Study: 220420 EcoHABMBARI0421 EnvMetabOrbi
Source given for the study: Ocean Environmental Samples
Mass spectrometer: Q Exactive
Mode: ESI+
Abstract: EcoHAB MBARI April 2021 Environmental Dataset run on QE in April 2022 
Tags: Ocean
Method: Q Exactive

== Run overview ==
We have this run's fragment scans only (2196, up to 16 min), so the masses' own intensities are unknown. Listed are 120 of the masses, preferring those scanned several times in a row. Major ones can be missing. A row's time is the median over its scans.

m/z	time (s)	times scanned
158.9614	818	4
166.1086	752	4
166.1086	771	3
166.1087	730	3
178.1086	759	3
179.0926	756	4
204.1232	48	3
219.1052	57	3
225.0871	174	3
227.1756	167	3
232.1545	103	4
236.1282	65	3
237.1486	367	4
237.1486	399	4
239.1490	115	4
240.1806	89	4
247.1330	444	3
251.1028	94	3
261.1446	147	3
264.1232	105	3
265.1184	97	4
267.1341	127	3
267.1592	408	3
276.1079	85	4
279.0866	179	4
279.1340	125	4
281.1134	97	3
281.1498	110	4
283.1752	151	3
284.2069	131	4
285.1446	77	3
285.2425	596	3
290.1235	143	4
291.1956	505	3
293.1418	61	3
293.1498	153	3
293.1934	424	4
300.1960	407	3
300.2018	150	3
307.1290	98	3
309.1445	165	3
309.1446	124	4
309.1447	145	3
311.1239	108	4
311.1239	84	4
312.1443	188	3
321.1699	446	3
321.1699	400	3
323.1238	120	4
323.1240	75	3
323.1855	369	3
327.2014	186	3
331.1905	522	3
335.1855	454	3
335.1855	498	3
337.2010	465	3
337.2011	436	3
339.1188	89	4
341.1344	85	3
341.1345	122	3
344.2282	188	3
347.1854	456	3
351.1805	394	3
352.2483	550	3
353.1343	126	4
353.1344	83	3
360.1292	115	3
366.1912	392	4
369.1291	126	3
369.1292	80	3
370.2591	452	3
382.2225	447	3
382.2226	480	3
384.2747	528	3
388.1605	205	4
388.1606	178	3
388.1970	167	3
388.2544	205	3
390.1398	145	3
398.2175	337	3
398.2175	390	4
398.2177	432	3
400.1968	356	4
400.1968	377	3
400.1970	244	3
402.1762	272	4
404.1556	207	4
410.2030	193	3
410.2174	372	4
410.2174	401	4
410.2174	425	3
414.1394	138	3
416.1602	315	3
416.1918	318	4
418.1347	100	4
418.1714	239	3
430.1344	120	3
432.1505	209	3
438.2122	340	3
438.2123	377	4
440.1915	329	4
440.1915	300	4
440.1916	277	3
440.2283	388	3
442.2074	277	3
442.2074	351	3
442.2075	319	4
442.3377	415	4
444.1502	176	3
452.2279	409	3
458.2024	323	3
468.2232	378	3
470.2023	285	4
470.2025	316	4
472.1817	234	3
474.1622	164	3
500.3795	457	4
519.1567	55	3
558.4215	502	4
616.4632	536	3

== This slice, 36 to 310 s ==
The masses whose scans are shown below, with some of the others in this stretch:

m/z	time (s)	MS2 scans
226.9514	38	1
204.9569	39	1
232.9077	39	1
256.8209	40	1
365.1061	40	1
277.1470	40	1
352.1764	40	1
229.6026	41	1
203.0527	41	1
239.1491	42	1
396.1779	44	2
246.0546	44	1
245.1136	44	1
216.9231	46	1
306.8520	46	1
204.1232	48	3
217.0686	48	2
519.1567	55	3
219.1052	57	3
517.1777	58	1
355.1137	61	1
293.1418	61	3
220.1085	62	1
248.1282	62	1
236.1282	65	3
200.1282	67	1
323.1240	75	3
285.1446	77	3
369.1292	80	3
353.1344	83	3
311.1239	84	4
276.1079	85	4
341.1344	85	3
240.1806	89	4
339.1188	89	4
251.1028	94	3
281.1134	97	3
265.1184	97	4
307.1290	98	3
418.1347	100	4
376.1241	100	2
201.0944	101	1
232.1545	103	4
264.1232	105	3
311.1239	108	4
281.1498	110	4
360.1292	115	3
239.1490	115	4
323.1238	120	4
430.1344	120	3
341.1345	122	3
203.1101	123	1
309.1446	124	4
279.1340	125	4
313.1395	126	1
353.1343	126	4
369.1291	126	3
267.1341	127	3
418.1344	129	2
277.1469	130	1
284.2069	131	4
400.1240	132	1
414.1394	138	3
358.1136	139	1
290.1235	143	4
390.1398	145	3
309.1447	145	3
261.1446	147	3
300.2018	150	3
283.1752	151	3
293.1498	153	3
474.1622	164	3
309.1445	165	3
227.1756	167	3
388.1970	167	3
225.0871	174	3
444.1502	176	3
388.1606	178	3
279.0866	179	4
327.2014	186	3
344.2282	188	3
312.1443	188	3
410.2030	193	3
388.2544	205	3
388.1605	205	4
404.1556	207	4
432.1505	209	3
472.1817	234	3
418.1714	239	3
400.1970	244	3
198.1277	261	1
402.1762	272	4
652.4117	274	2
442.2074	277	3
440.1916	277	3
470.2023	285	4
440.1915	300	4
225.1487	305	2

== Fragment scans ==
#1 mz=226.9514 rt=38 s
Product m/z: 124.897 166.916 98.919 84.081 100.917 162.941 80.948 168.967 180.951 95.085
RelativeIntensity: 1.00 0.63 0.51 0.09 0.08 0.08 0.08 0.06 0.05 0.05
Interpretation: Likely salt cluster ion. Confidence 0.80.

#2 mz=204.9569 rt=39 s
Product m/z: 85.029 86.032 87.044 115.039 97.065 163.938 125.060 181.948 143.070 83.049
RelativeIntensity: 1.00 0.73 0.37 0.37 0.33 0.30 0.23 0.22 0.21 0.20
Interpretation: Likely inorganic or metal-containing ion. A better scan would help confirm this. Confidence 0.78.

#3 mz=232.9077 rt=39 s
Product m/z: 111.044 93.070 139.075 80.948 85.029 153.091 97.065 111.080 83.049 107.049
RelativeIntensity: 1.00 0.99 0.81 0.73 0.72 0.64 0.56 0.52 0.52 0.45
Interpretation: Formula: undetermined. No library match.

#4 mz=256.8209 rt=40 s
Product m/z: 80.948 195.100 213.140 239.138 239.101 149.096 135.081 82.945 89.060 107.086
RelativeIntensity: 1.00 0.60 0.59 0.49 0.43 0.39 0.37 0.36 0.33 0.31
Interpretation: Likely inorganic or metal-containing ion. A better scan would help confirm this. Confidence 0.78.

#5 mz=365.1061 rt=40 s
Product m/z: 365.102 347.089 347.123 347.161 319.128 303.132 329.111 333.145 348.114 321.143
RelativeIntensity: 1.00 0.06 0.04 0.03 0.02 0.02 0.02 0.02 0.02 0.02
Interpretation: Likely metal adduct ion. Confidence 0.51.

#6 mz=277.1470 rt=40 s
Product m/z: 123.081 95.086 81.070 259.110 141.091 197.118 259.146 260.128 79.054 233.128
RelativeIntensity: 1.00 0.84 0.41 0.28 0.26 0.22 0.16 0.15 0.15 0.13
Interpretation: Low-mass fragments fit 141.091 C8H13O2+, 95.086 C7H11+, 81.070 C6H9+, 79.054 C6H7+. Candidate ion formulas, none certain: C13H25O4S+ 0.25. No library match.

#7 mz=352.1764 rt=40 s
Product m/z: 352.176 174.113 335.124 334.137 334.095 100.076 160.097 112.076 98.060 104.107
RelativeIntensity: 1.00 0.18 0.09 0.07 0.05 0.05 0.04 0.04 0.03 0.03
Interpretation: Low-mass fragments fit 174.113 C8H16NO3+, 160.097 C7H14NO3+, 112.076 C6H10NO+, 104.107 C5H14NO+, 100.076 C5H10NO+, 98.060 C5H8NO+. Often a marker: 104.107 (choline); isomers are possible. Formula: undetermined. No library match.

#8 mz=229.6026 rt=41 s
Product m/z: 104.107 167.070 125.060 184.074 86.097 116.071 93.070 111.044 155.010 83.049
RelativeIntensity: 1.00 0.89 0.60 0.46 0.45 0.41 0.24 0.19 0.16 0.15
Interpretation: Formula: undetermined. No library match.

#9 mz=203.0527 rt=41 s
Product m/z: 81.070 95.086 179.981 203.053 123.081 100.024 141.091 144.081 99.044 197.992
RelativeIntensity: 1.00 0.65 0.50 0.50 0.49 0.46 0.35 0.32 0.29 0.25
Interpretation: Formula: undetermined. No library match.

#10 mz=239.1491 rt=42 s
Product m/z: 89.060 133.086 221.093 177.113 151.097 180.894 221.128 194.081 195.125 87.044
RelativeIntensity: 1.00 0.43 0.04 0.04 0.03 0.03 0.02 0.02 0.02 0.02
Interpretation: [M+H]+ of C10H22O6, probably pentaethylene glycol, OCCOCCOCCOCCOCCO. Confidence 0.84. Likely class: Organooxygen compounds.
Peak formulas, by exact mass: 177.113: C8H17O4+ (piece *CCOCCOCCOCCO); 133.086: C6H13O3+ (piece *CCOCCOCCO); 89.060: C4H9O2+ (piece *CCOCCO)
Candidates for C10H22O6 [M+H]+, with the chance of each: 0.84 pentaethylene glycol, OCCOCCOCCOCCOCCO; 0.16 other

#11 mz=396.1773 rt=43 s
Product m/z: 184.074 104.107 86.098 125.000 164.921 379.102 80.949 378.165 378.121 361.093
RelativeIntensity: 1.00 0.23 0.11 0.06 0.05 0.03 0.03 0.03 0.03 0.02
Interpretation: Low-mass fragments fit 104.107 C5H14NO+. Often a marker: 104.107 (choline); isomers are possible. Candidate ion formulas, none certain: C16H31NO8P+ 0.17; C18H26N3O7+ 0.15. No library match.

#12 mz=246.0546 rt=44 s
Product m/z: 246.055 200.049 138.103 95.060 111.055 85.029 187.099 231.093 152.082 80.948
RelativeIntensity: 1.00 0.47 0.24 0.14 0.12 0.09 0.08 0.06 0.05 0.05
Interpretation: Tentative composition C8H12N3O4S+. Confidence 0.89.
Peak formulas, by exact mass: 246.055: precursor; 200.049: C7H10N3O2S+ loss of CH2O2; 152.082: C7H10N3O+ loss of CH2O3S; 138.103: C7H12N3+; 111.055: C5H7N2O+; 95.060: C5H7N2+; 85.029: C4H5O2+

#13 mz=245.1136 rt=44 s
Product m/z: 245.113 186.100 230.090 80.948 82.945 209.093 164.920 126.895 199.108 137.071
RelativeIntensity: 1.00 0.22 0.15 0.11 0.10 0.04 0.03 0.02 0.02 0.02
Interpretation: [M+H]+ of C10H16N2O5, probably Palythine, COC1=C(NCC(=O)O)CC(O)(CO)CC1=N. Confidence 0.76.
Peak formulas, by exact mass: 245.113: precursor; 230.090: C9H14N2O5+•; 209.093: C10H13N2O3+ loss of 2 H2O; 199.108: C9H15N2O3+ loss of CH2O2; 137.071: C7H9N2O+
Candidates for C10H16N2O5 [M+H]+, with the chance of each: 0.76 Palythine, COC1=C(NCC(=O)O)CC(O)(CO)CC1=N; 0.24 other

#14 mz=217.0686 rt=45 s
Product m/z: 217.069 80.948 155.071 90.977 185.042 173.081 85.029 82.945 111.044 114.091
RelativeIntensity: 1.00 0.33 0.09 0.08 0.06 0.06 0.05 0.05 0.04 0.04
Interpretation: Tentative composition C7H14NaO6+. A better scan would help confirm this.

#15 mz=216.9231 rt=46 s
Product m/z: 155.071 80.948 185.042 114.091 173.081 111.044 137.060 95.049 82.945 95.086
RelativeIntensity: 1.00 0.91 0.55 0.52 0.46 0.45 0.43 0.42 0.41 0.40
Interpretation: Formula: undetermined. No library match.

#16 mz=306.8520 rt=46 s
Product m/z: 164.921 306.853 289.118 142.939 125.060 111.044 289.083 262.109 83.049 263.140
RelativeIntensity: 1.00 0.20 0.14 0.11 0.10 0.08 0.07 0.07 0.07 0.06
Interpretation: Likely inorganic or metal-containing ion. A better scan would help confirm this. Confidence 0.78.

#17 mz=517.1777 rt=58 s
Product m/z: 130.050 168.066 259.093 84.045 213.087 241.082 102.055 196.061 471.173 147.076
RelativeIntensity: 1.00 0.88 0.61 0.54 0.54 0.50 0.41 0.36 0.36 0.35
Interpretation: Tentative composition C20H29N4O12+. Confidence 0.80.
Peak formulas, by exact mass: 471.173: C19H27N4O10+ loss of CH2O2; 259.093: C10H15N2O6+; 241.082: C10H13N2O5+; 213.087: C9H13N2O4+; 196.061: C9H10NO4+; 168.066: C8H10NO3+; 147.076: C5H11N2O3+; 130.050: C5H8NO3+; 102.055: C4H8NO2+; 84.045: C4H6NO+

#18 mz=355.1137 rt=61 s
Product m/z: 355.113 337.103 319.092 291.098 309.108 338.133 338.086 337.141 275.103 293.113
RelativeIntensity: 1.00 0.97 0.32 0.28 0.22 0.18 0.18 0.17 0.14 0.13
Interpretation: C15H19N2O8+; most likely C15H18N2O8 as [M+H]+. No structure assigned. Confidence 0.87.
Peak formulas, by exact mass: 355.113: precursor; 337.103: C15H17N2O7+ loss of H2O; 319.092: C15H15N2O6+ loss of 2 H2O; 309.108: C14H17N2O6+ loss of CH2O2; 293.113: C14H17N2O5+ loss of CH2O3; 291.098: C14H15N2O5+ loss of CH2O2 + H2O; 275.103: C14H15N2O4+ loss of CH4O4

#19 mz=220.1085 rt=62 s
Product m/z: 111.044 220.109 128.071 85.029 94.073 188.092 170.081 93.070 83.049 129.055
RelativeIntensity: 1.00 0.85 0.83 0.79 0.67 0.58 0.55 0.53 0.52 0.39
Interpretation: Low-mass fragments fit 128.071 C6H10NO2+, 111.044 C6H7O2+, 93.070 C7H9+, 85.029 C4H5O2+, 83.049 C5H7O+. Candidate ion formulas, none certain: C11H14N3O2+ 0.15. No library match.

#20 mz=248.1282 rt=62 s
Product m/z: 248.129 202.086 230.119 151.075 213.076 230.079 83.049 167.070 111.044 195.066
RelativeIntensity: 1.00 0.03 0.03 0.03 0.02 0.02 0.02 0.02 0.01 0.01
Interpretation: Ion formula C14H18NO3+; adduct and structure open. Confidence 0.99.
Peak formulas, by exact mass: 248.129: precursor; 202.086: C12H12NO2+ loss of C2H6O; 167.070: C9H11O3+ loss of C5H7N; 151.075: C9H11O2+ loss of C5H7NO; 111.044: C6H7O2+; 83.049: C5H7O+

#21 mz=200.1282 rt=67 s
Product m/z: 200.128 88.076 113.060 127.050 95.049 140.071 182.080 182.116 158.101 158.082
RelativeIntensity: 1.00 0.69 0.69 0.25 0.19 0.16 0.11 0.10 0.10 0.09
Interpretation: Ion formula C10H18NO3+; adduct and structure open. Confidence 1.00.
Peak formulas, by exact mass: 200.128: precursor; 158.082: C7H12NO3+ loss of C3H6; 140.071: C7H10NO2+ loss of C3H8O; 113.060: C6H9O2+ loss of C4H9NO; 95.049: C6H7O+; 88.076: C4H10NO+

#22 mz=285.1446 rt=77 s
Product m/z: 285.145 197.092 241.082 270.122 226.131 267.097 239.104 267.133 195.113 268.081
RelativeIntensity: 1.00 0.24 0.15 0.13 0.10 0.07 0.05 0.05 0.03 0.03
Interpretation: C13H21N2O5+; most likely C13H20N2O5 as [M+H]+. No structure assigned. Confidence 0.83.
Peak formulas, by exact mass: 285.145: precursor; 270.122: C12H18N2O5+•; 267.133: C13H19N2O4+ loss of H2O; 241.082: C10H13N2O5+ loss of C3H8; 226.131: C11H18N2O3+•; 197.092: C9H13N2O3+ loss of C4H8O2; 195.113: C10H15N2O2+ loss of C3H6O3
Candidates for C13H20N2O5 [M+H]+, with the chance of each: 0.46 Palythene, CC=CNC1=C(OC)C(=NCC(=O)O)CC(O)(CO)C1; 0.54 other

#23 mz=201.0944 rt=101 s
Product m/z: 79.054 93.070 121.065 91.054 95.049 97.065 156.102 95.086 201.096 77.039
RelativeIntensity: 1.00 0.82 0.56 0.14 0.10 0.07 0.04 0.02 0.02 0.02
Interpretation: Ion formula C10H17O2S+; adduct and structure open. Confidence 0.99.
Peak formulas, by exact mass: 201.096: precursor; 121.065: C8H9O+; 97.065: C6H9O+; 95.049: C6H7O+; 93.070: C7H9+; 91.054: C7H7+; 79.054: C6H7+

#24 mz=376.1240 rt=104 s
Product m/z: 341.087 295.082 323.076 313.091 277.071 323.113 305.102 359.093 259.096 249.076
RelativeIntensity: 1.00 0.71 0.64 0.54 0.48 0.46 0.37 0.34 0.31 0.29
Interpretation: C15H22NO10+; most likely C15H18O10 as [M+NH4]+. No structure assigned. Confidence 0.98.
Peak formulas, by exact mass: 341.087: C15H17O9+ loss of H2O + NH3; 323.076: C15H15O8+ loss of 2 H2O + NH3; 295.082: C14H15O7+; 277.071: C14H13O6+; 249.076: C13H13O5+

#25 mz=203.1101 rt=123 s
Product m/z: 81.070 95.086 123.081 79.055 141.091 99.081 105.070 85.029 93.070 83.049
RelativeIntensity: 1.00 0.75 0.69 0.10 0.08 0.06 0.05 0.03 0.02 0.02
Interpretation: Ion formula C10H19O2S+; adduct and structure open. Confidence 0.98.
Peak formulas, by exact mass: 141.091: C8H13O2+ loss of C2H6S; 123.081: C8H11O+; 105.070: C8H9+; 99.081: C6H11O+; 95.086: C7H11+; 81.070: C6H9+; 79.055: C6H7+

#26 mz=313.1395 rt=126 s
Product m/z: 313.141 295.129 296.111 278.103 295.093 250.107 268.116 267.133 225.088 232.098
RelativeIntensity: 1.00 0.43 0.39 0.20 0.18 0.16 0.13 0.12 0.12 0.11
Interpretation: Ion formula C14H21N2O6+; adduct and structure open. Confidence 0.99.
Peak formulas, by exact mass: 313.141: precursor; 295.129: C14H19N2O5+ loss of H2O; 278.103: C14H16NO5+ loss of H2O + NH3; 250.107: C13H16NO4+ loss of CH5NO2; 232.098: C13H14NO3+

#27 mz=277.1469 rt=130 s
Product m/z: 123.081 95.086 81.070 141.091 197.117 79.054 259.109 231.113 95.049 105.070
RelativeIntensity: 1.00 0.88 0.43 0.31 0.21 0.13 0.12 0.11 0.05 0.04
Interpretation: Candidate ion formulas, none certain: C13H25O4S+ 0.68. Top candidate: [M+H]+ of C13H24O4S. Assuming C13H25O4S+: assigned ions: 197.117 C11H17O3+, 141.091 C8H13O2+, 123.081 C8H11O+, 105.070 C8H9+, 95.086 C7H11+, 95.049 C6H7O+, 81.070 C6H9+, 79.054 C6H7+. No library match.

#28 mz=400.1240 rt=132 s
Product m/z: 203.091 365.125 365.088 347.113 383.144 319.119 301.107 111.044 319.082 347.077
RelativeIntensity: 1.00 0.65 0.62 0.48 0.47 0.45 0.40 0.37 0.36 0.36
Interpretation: Tentative composition C17H22NO10+. Confidence 0.84.
Peak formulas, by exact mass: 347.077: C17H15O8+ loss of 2 H2O + NH3; 319.082: C16H15O7+; 203.091: C9H15O5+; 111.044: C6H7O2+

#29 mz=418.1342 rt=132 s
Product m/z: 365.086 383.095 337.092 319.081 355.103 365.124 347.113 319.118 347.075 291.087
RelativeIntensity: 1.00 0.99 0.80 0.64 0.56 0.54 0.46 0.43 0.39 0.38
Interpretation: Tentative composition C17H24NO11+. Confidence 0.85.
Peak formulas, by exact mass: 365.086: C17H17O9+ loss of 2 H2O + NH3; 355.103: C16H19O9+ loss of CH5NO2; 347.075: C17H15O8+; 337.092: C16H17O8+; 319.081: C16H15O7+; 291.087: C15H15O6+

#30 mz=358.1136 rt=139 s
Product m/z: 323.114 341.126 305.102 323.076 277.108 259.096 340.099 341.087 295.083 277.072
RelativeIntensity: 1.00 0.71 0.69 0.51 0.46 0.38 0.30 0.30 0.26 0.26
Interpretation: Tentative composition C15H20NO9+.

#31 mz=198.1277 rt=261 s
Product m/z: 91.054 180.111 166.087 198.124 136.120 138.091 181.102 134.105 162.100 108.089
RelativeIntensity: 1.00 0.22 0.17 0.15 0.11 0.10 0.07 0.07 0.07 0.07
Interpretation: Ion formula C14H16N+; adduct and structure open. A better scan would help confirm this. Confidence 0.98.
Peak formulas, by exact mass: 181.102: C14H13+ loss of NH3; 91.054: C7H7+

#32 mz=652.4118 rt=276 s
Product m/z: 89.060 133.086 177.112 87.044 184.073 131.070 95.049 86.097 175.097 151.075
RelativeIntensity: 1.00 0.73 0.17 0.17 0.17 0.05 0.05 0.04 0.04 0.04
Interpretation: [M+NH4]+ of C28H58O15, probably HO-PEG14-OH, OCCOCCOCCOCCOCCOCCOCCOCCOCCOCCOCCOCCOCCOCCO. Confidence 0.82.
Peak formulas, by exact mass: 177.112: C8H17O4+ (piece *CCOCCOCCOCCO); 133.086: C6H13O3+ (piece *CCOCCOCCO); 131.070: C6H11O3+; 95.049: C6H7O+; 89.060: C4H9O2+ (piece *CCOCCO); 87.044: C4H7O2+
Candidates for C28H58O15 [M+NH4]+, with the chance of each: 0.82 HO-PEG14-OH, OCCOCCOCCOCCOCCOCCOCCOCCOCCOCCOCCOCCOCCOCCO; 0.18 other

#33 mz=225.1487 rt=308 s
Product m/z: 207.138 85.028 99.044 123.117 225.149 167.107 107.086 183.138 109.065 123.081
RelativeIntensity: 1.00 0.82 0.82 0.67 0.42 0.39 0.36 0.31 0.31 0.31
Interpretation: C13H21O3+; most likely C13H20O3 as [M+H]+. No structure assigned. Confidence 0.84.
Peak formulas, by exact mass: 225.149: precursor; 207.138: C13H19O2+ loss of H2O; 183.138: C11H19O2+ loss of C2H2O; 167.107: C10H15O2+ loss of C3H6O; 123.117: C9H15+; 123.081: C8H11O+; 109.065: C7H9O+; 107.086: C8H11+; 99.044: C5H7O2+; 85.028: C4H5O2+

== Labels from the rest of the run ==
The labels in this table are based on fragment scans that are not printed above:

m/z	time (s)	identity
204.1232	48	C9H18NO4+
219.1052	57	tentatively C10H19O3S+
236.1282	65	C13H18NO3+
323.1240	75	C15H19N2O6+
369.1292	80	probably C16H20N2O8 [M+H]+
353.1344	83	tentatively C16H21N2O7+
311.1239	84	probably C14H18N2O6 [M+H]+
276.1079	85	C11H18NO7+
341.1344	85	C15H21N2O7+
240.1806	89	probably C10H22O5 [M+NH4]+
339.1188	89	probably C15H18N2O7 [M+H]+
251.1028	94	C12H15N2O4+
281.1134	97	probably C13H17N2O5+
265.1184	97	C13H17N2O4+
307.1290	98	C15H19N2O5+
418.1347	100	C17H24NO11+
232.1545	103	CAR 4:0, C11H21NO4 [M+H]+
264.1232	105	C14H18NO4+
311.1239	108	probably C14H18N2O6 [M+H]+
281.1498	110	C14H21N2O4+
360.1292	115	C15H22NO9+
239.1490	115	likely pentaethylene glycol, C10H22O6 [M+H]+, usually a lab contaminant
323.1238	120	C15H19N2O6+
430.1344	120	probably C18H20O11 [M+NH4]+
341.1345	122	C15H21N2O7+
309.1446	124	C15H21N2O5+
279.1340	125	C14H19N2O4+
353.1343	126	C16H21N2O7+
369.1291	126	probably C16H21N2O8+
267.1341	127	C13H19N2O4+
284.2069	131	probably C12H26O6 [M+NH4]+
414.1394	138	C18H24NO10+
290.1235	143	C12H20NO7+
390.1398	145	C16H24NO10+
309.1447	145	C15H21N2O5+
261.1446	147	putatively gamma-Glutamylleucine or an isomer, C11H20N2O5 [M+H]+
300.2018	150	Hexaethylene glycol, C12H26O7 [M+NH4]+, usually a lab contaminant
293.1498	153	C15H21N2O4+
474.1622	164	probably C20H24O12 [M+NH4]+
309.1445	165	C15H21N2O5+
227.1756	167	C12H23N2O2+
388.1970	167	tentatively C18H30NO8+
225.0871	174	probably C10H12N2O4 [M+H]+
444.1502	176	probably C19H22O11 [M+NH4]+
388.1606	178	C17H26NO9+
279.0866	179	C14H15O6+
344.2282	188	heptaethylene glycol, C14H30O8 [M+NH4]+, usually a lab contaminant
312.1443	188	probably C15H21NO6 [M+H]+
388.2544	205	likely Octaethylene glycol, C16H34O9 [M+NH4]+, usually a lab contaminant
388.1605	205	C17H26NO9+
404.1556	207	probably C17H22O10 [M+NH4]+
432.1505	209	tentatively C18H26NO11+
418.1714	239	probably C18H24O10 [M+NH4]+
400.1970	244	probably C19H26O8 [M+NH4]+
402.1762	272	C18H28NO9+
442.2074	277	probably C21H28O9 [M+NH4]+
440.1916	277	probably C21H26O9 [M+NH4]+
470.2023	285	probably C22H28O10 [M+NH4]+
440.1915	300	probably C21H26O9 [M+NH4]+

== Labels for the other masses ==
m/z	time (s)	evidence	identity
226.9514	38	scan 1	probably a salt cluster ion
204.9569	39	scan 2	probably an inorganic or metal-containing ion
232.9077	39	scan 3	unlabelled
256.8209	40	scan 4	probably an inorganic or metal-containing ion
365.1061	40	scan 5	probably a metal adduct ion
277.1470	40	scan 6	unlabelled
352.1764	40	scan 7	unlabelled
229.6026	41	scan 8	unlabelled
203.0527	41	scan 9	unlabelled
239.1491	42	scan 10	likely pentaethylene glycol, C10H22O6 [M+H]+, usually a lab contaminant
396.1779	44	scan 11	unlabelled
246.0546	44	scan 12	tentatively C8H12N3O4S+
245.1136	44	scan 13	likely Palythine, C10H16N2O5 [M+H]+
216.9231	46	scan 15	unlabelled
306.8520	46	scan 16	probably an inorganic or metal-containing ion
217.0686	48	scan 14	tentatively C7H14NaO6+
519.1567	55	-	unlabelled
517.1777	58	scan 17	tentatively C20H29N4O12+
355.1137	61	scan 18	probably C15H18N2O8 [M+H]+
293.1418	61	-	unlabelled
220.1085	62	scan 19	unlabelled
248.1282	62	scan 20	C14H18NO3+
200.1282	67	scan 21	C10H18NO3+
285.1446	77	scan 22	probably C13H20N2O5 [M+H]+
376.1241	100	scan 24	probably C15H18O10 [M+NH4]+
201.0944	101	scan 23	C10H17O2S+
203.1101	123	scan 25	C10H19O2S+
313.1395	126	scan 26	C14H21N2O6+
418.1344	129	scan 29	tentatively C17H24NO11+
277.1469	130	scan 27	unlabelled
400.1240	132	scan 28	tentatively C17H22NO10+
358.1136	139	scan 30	tentatively C15H20NO9+
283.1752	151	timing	probably [M+H]+ of the molecule that gives 300.2018 (Hexaethylene glycol), usually a lab contaminant
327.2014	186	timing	probably [M+H]+ of the molecule that gives 344.2282 (heptaethylene glycol), usually a lab contaminant
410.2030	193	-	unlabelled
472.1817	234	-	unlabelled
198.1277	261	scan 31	probably C14H16N+
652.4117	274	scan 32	likely HO-PEG14-OH, C28H58O15 [M+NH4]+, usually a lab contaminant
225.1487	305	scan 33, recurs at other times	probably C13H20O3 [M+H]+ (perhaps background, or a peak's tail)

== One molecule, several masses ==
- At 150 s, 2 masses probably come from one molecule, Hexaethylene glycol (C12H26O7), usually a lab contaminant: 300.2018 [M+NH4]+ and 283.1752 [M+H]+.
- At 188 s, 2 masses probably come from one molecule, heptaethylene glycol (C14H30O8), usually a lab contaminant: 344.2282 [M+NH4]+ and 327.2014 [M+H]+.